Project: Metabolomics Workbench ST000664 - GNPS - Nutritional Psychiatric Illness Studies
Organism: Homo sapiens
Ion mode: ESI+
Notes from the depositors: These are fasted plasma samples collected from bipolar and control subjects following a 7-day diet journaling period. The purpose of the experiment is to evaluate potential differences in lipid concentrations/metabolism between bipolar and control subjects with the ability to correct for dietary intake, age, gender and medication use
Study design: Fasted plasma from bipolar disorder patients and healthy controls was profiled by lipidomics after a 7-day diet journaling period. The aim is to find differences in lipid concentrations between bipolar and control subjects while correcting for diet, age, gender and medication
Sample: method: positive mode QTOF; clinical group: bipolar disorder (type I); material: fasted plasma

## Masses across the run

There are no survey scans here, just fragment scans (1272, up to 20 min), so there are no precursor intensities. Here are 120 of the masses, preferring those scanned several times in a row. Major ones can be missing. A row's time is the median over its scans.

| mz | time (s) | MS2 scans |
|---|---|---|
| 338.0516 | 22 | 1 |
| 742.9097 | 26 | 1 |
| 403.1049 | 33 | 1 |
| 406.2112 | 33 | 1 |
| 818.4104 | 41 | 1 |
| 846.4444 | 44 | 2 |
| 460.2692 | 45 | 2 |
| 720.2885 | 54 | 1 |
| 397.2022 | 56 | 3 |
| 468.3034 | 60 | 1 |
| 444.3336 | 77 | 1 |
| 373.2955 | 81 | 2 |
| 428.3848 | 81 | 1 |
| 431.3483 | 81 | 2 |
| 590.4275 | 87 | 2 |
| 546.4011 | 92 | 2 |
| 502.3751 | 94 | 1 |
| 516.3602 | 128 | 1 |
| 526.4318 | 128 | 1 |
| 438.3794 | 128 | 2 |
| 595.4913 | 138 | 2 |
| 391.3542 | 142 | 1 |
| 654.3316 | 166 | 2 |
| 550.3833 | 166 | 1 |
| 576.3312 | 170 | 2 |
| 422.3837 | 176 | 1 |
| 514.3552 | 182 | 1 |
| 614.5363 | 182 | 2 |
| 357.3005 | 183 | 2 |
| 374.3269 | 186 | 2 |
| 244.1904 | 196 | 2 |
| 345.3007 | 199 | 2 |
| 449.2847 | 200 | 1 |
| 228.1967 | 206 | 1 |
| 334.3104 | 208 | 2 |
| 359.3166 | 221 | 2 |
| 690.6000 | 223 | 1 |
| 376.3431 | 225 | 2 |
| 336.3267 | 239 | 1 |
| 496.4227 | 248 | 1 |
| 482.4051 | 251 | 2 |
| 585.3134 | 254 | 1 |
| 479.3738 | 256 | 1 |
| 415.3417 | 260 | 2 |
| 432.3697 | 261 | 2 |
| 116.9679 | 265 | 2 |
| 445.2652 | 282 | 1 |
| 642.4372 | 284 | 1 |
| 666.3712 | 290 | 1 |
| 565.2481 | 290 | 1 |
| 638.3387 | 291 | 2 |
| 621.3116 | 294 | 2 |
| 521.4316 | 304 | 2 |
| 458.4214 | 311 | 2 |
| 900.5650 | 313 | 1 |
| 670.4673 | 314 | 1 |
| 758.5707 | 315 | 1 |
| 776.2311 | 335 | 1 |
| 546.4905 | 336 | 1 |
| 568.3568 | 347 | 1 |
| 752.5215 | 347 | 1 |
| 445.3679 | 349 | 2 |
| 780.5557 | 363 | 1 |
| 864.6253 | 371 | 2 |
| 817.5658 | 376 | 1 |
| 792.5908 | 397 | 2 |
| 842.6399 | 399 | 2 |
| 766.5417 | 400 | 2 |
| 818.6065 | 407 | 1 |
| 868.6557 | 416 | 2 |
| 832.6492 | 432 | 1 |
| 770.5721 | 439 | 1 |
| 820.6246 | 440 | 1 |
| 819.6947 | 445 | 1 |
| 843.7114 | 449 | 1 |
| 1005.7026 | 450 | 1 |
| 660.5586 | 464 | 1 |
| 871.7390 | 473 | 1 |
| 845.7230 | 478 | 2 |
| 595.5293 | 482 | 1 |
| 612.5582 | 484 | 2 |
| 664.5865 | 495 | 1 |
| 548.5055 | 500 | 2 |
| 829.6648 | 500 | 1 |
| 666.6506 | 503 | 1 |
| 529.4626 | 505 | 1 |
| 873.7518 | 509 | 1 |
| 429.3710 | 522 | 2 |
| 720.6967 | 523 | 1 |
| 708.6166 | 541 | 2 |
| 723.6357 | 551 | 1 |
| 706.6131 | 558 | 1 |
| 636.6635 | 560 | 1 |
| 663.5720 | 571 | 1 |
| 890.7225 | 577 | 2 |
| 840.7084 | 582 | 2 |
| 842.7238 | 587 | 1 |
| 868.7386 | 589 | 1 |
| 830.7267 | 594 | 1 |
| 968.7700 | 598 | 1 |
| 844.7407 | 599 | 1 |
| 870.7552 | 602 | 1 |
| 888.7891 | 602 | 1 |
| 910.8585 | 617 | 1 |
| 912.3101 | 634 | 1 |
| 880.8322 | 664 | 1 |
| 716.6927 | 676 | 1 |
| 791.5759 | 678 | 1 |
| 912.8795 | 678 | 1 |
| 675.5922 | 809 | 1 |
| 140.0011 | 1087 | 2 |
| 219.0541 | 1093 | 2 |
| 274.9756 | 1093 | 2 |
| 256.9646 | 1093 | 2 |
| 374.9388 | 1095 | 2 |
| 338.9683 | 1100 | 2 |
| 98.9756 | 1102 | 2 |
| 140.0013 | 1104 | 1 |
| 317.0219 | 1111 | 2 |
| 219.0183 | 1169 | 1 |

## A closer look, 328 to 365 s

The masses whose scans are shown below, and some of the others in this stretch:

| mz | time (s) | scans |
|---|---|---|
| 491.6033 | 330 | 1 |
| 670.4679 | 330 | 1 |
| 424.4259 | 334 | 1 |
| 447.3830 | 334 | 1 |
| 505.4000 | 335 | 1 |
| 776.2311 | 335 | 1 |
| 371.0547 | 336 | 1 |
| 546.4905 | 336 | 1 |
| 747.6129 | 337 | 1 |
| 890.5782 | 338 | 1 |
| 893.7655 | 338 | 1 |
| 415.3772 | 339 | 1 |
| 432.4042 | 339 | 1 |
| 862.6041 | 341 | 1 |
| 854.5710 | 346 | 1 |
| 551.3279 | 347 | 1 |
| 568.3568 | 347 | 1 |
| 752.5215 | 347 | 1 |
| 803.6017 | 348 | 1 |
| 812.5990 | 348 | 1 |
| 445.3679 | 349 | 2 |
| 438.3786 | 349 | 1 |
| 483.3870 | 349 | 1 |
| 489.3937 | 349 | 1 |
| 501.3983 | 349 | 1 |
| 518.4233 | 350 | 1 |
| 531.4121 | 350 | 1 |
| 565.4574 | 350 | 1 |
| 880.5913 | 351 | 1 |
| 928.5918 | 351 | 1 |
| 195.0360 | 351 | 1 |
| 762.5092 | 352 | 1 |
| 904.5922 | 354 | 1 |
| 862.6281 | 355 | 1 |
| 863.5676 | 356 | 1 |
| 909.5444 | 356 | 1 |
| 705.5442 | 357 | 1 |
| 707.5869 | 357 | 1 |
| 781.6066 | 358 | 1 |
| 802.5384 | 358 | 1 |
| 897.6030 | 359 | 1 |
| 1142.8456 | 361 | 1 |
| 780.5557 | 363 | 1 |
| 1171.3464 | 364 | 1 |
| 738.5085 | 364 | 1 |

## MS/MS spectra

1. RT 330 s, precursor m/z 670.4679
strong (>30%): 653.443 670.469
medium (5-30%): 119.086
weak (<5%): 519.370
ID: Ion C40H64NO7+, likely [M+NH4]+ of C40H60O7; structure open. (p = 0.79).
Peaks: m/z 119.086 C9H11+; m/z 519.370 C31H51O6+; m/z 653.443 C40H61O7+ (loss of NH3); m/z 670.469 precursor

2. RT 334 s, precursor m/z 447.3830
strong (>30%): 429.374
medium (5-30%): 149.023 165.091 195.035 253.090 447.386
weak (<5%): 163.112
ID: [M+H]+ of C29H50O3; a weak lead is Tocopherylquinone, CC1=C(C)C(=O)C(CCC(C)(O)CCCC(C)CCCC(C)CCCC(C)C)=C(C)C1=O or something close to it. (p = 0.51). Class: Prenol lipids.
Peaks: m/z 163.112 C11H15O+; m/z 165.091 C10H13O2+; m/z 429.374 C29H49O2+ (loss of H2O); m/z 447.386 precursor
Candidates for C29H50O3 [M+H]+, with the chance of each: Tocopherylquinone, CC1=C(C)C(=O)C(CCC(C)(O)CCCC(C)CCCC(C)CCCC(C)C)=C(C)C1=O: 34%; Cc1c(C)c2c(c(C)c1O)CCC(C)(CCCC(C)CCCC(C)CCCC(C)(C)O)O2: 21%; Cc1c(O)c(C)c2c(c1CO)OC(C)(CCCC(C)CCCC(C)CCCC(C)C)CC2: 9%; Cc1c(C)c2c(c(C)c1O)CCC(C)(CCCC(C)CC(O)CC(C)CCCC(C)C)O2: 8%; 13-hydroxy-alpha-tocopherol, Cc1c(C)c2c(c(C)c1O)CCC(C)(CCCC(C)CCCC(C)CCCC(C)CO)O2: 4%; not listed: 24%

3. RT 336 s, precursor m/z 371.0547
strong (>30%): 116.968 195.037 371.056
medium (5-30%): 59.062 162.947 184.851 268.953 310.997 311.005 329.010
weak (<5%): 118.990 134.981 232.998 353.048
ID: Likely metal adduct ion. (p = 0.78)

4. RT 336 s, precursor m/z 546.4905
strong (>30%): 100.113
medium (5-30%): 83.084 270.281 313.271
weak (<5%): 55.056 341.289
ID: Ranked ion formulas (unconfirmed): C35H64NO3+, score 0.49. By mass alone: 100.113 C6H14N+.

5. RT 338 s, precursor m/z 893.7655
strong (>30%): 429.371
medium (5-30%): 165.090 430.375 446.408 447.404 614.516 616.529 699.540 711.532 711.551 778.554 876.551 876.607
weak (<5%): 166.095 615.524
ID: Comes out with scan 2, and the two masses fit one molecule, C29H50O3, as [M+H]+ there and [2M+H]+ here. That would make the ion C58H101O6+.
Peaks: m/z 165.090 C10H13O2+; m/z 429.371 C29H49O2+; m/z 447.404 C26H55O5+

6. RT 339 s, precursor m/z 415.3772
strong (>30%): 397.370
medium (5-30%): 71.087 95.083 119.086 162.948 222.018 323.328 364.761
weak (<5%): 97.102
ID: A weak lead: MG 22:0, C25H50O4, [M+H]+. A better scan would help confirm this. (p = 0.54).
Peaks: m/z 97.102 C7H13+; m/z 119.086 C9H11+; m/z 397.370 C25H49O3+ (loss of H2O)

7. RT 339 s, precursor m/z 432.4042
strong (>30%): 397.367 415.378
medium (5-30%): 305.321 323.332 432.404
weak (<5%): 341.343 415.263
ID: Appears at about the same time as scan 6, and together they fit one molecule, C25H50O4, as [M+H]+ there and [M+NH4]+ here. A weak lead: MG 22:0, C25H50O4, [M+NH4]+. (p = 0.66).
Peaks: m/z 305.321 C22H41+; m/z 323.332 C22H43O+; m/z 341.343 C22H45O2+ (loss of C3H9NO2); m/z 397.367 C25H49O3+ (loss of H2O + NH3); m/z 415.378 C25H51O4+ (loss of NH3); m/z 432.404 precursor

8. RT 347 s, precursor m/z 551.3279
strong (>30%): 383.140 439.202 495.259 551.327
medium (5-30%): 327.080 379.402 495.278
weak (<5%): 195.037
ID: [M+H]+ of C34H47O4P; best candidate, uncertain: bis(2,4-ditert-butylphenyl) phenyl phosphate, CC(C)(C)c1ccc(OP(=O)(Oc2ccccc2)Oc2ccc(C(C)(C)C)cc2C(C)(C)C)c(C(C)(C)C)c1. (p = 0.54).
Peaks: m/z 327.080 C18H16O4P+; m/z 383.140 C22H24O4P+; m/z 439.202 C26H32O4P+; m/z 551.327 precursor
Candidates for C34H47O4P [M+H]+, with the chance of each: bis(2,4-ditert-butylphenyl) phenyl phosphate, CC(C)(C)c1ccc(OP(=O)(Oc2ccccc2)Oc2ccc(C(C)(C)C)cc2C(C)(C)C)c(C(C)(C)C)c1: 54%; not listed: 46%

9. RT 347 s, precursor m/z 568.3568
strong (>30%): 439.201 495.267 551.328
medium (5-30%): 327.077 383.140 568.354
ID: Elutes with scan 8, and together they fit one molecule, C34H47O4P, as [M+H]+ there and [M+NH4]+ here. That would make the ion C34H51NO4P+.
Peaks: m/z 327.077 C18H16O4P+; m/z 383.140 C22H24O4P+; m/z 495.267 C30H40O4P+ (loss of C4H11N); m/z 551.328 C34H48O4P+ (loss of NH3); m/z 568.354 precursor
Candidates for C34H47O4P [M+NH4]+, with the chance of each: bis(2,4-ditert-butylphenyl) phenyl phosphate, CC(C)(C)c1ccc(OP(=O)(Oc2ccccc2)Oc2ccc(C(C)(C)C)cc2C(C)(C)C)c(C(C)(C)C)c1: 22%; CC(C)(C)c1ccc(OP(=O)(Oc2ccc(C(C)(C)C)cc2)Oc2ccc(C(C)(C)C)cc2C(C)(C)C)cc1 (in silico): 12%; not listed: 66%

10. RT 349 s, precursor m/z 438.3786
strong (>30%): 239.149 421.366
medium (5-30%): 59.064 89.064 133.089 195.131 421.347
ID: Tentative composition C23H52NO6+. A better scan would help confirm this. (p = 0.77).
Peaks: m/z 239.149 C10H23O6+

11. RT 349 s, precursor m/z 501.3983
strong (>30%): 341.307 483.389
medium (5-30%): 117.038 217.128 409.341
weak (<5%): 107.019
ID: Ranked ion formulas (unconfirmed): C29H57O4S+, score 0.53. If right, neutral C29H56O4S, [M+H]+. Under C29H57O4S+: fragment formulas: 483.389 C29H55O3S+, 341.307 C21H41O3+, 117.038 C5H9OS+. Losses from the precursor: H2O to 483.389.

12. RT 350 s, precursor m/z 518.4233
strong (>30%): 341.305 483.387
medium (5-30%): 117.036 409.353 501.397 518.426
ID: Ranked ion formulas (unconfirmed): C29H60NO4S+, score 0.51; C32H56NO4+, score 0.49. Under C29H60NO4S+: assigned product ions: 501.397 C29H57O4S+, 483.387 C29H55O3S+, 409.353 C26H49OS+, 341.305 C21H41O3+, 117.036 C5H9OS+. Losses from the precursor: NH3 to 501.397, H2O + NH3 to 483.387.

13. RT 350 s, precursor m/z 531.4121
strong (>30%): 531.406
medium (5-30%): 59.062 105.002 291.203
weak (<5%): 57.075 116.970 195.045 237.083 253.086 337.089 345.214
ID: Tentative composition C30H59O5S+. A better scan would help confirm this.

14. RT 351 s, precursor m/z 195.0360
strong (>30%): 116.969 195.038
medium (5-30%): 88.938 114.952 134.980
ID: Likely inorganic or metal-containing ion. (p = 0.80)

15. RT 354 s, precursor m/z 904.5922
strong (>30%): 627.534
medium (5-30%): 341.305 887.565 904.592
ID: Ion C47H87NO13P+, likely [M+NH4]+ of C47H83O13P; structure open. (p = 0.99).
Peaks: m/z 341.305 C21H41O3+; m/z 627.534 C41H71O4+; m/z 887.565 C47H84O13P+ (loss of NH3); m/z 904.592 precursor

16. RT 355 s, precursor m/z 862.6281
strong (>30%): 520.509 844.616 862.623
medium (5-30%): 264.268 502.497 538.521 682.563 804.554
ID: A weak lead: Hex2Cer 34:1;O2, C46H87NO13, [M+H]+. (p = 0.67).
Peaks: m/z 264.268 C18H34N+; m/z 502.497 C34H64NO+; m/z 520.509 C34H66NO2+; m/z 538.521 C34H68NO3+; m/z 682.563 C40H76NO7+; m/z 844.616 C46H86NO12+ (loss of H2O); m/z 862.623 precursor

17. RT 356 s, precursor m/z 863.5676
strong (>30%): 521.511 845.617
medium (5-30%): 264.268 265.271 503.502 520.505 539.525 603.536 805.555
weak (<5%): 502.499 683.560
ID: Tentative composition C45H84O13P+.

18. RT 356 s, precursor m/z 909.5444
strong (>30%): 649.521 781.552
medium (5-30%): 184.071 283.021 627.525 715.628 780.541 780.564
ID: Appears at about the same time as scan 15, and together they fit one molecule, C47H83O13P, as [M+NH4]+ there and [M+Na]+ here. A weak lead: PI 38:4, C47H83O13P, [M+Na]+. (p = 0.59)

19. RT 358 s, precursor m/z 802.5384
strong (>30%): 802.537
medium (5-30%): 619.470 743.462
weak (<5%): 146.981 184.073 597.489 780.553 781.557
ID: Likely the lipid PC 36:5 (C44H78NO8P, [M+Na]+). (p = 0.86).
Peaks: m/z 146.981 C2H5NaO4P+; m/z 743.462 C41H69NaO8P+ (loss of C3H9N); m/z 802.537 precursor

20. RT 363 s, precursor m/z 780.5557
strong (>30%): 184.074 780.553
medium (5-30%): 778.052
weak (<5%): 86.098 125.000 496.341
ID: Elutes with scan 19, and the two masses fit one molecule, C44H78NO8P, as [M+Na]+ there and [M+H]+ here. Level 3: PC 36:5 | C44H78NO8P | [M+H]+. Only the total of carbons and double bonds is known.
Peaks: m/z 125.000 C2H6O4P+; m/z 184.074 C5H15NO4P+; m/z 496.341 C24H51NO7P+; m/z 780.553 precursor

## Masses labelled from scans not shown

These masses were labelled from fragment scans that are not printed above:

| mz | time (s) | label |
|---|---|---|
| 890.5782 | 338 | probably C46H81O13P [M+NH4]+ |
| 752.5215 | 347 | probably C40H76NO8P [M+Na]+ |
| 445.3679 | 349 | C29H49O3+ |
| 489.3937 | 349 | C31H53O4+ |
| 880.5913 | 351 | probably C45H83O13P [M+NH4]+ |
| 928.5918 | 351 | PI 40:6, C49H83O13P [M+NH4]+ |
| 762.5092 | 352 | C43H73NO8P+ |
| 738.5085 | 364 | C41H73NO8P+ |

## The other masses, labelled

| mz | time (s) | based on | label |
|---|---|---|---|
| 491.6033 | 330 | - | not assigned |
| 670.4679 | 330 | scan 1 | probably C40H60O7 [M+NH4]+ |
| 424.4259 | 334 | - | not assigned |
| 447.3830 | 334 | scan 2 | tentatively Tocopherylquinone or an isomer, C29H50O3 [M+H]+ |
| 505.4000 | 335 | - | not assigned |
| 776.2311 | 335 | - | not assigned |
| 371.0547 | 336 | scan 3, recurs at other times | probably a metal adduct ion (perhaps background, or a peak's tail) |
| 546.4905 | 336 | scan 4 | not assigned |
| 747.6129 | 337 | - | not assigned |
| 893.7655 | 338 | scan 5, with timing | probably [2M+H]+ of the molecule that gives 447.3830 (tentatively Tocopherylquinone or an isomer) |
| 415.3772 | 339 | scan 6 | tentatively MG 22:0, C25H50O4 [M+H]+ |
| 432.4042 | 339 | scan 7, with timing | probably [M+NH4]+ of the molecule that gives 415.3772 (tentatively MG 22:0) |
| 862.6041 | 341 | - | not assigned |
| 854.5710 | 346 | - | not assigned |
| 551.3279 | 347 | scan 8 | tentatively bis(2,4-ditert-butylphenyl) phenyl phosphate, C34H47O4P [M+H]+, usually a lab contaminant |
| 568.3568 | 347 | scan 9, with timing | probably [M+NH4]+ of the molecule that gives 551.3279 (tentatively bis(2,4-ditert-butylphenyl) phenyl phosphate), usually a lab contaminant |
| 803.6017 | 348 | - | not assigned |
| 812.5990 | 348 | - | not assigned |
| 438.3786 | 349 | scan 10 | tentatively C23H52NO6+ |
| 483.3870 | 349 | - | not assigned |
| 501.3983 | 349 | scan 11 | not assigned |
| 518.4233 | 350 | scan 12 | not assigned |
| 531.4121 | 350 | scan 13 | tentatively C30H59O5S+ |
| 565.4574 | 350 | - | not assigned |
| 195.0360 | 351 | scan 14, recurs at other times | probably an inorganic or metal-containing ion (perhaps background, or a peak's tail) |
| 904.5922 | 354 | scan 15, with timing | probably [M+NH4]+ of the molecule that gives 909.5444 (tentatively PI 38:4) |
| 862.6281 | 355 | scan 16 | tentatively Hex2Cer 34:1;O2, C46H87NO13 [M+H]+ |
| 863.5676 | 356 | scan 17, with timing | probably [M+H]+ of the molecule that gives 880.5913 (C45H83O13P) |
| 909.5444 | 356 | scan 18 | tentatively PI 38:4, C47H83O13P [M+Na]+ |
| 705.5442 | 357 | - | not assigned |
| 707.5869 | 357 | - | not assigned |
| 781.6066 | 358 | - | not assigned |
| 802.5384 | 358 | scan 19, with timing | probably [M+Na]+ of the molecule that gives 780.5557 (PC 36:5) |
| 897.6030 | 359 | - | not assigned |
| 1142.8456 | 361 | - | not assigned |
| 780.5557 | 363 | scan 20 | PC 36:5, C44H78NO8P [M+H]+ |
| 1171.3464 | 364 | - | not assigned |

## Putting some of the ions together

- At 334 s, 2 masses probably come from one molecule, tentatively Tocopherylquinone or an isomer (C29H50O3): 447.3830 [M+H]+ and 893.7655 [2M+H]+.
- At 339 s, 2 masses probably come from one molecule, tentatively MG 22:0 (C25H50O4): 415.3772 [M+H]+ and 432.4042 [M+NH4]+.
- At 347 s, 2 masses probably come from one molecule, tentatively bis(2,4-ditert-butylphenyl) phenyl phosphate (C34H47O4P), usually a lab contaminant: 551.3279 [M+H]+ and 568.3568 [M+NH4]+.
- At 351 s, 2 masses probably come from one molecule, C45H83O13P: 880.5913 [M+NH4]+ and 863.5676 [M+H]+.
- At 356 s, 2 masses probably come from one molecule, tentatively PI 38:4 (C47H83O13P): 909.5444 [M+Na]+ and 904.5922 [M+NH4]+.
- At 363 s, 2 masses probably come from one molecule, PC 36:5 (C44H78NO8P): 780.5557 [M+H]+ and 802.5384 [M+Na]+.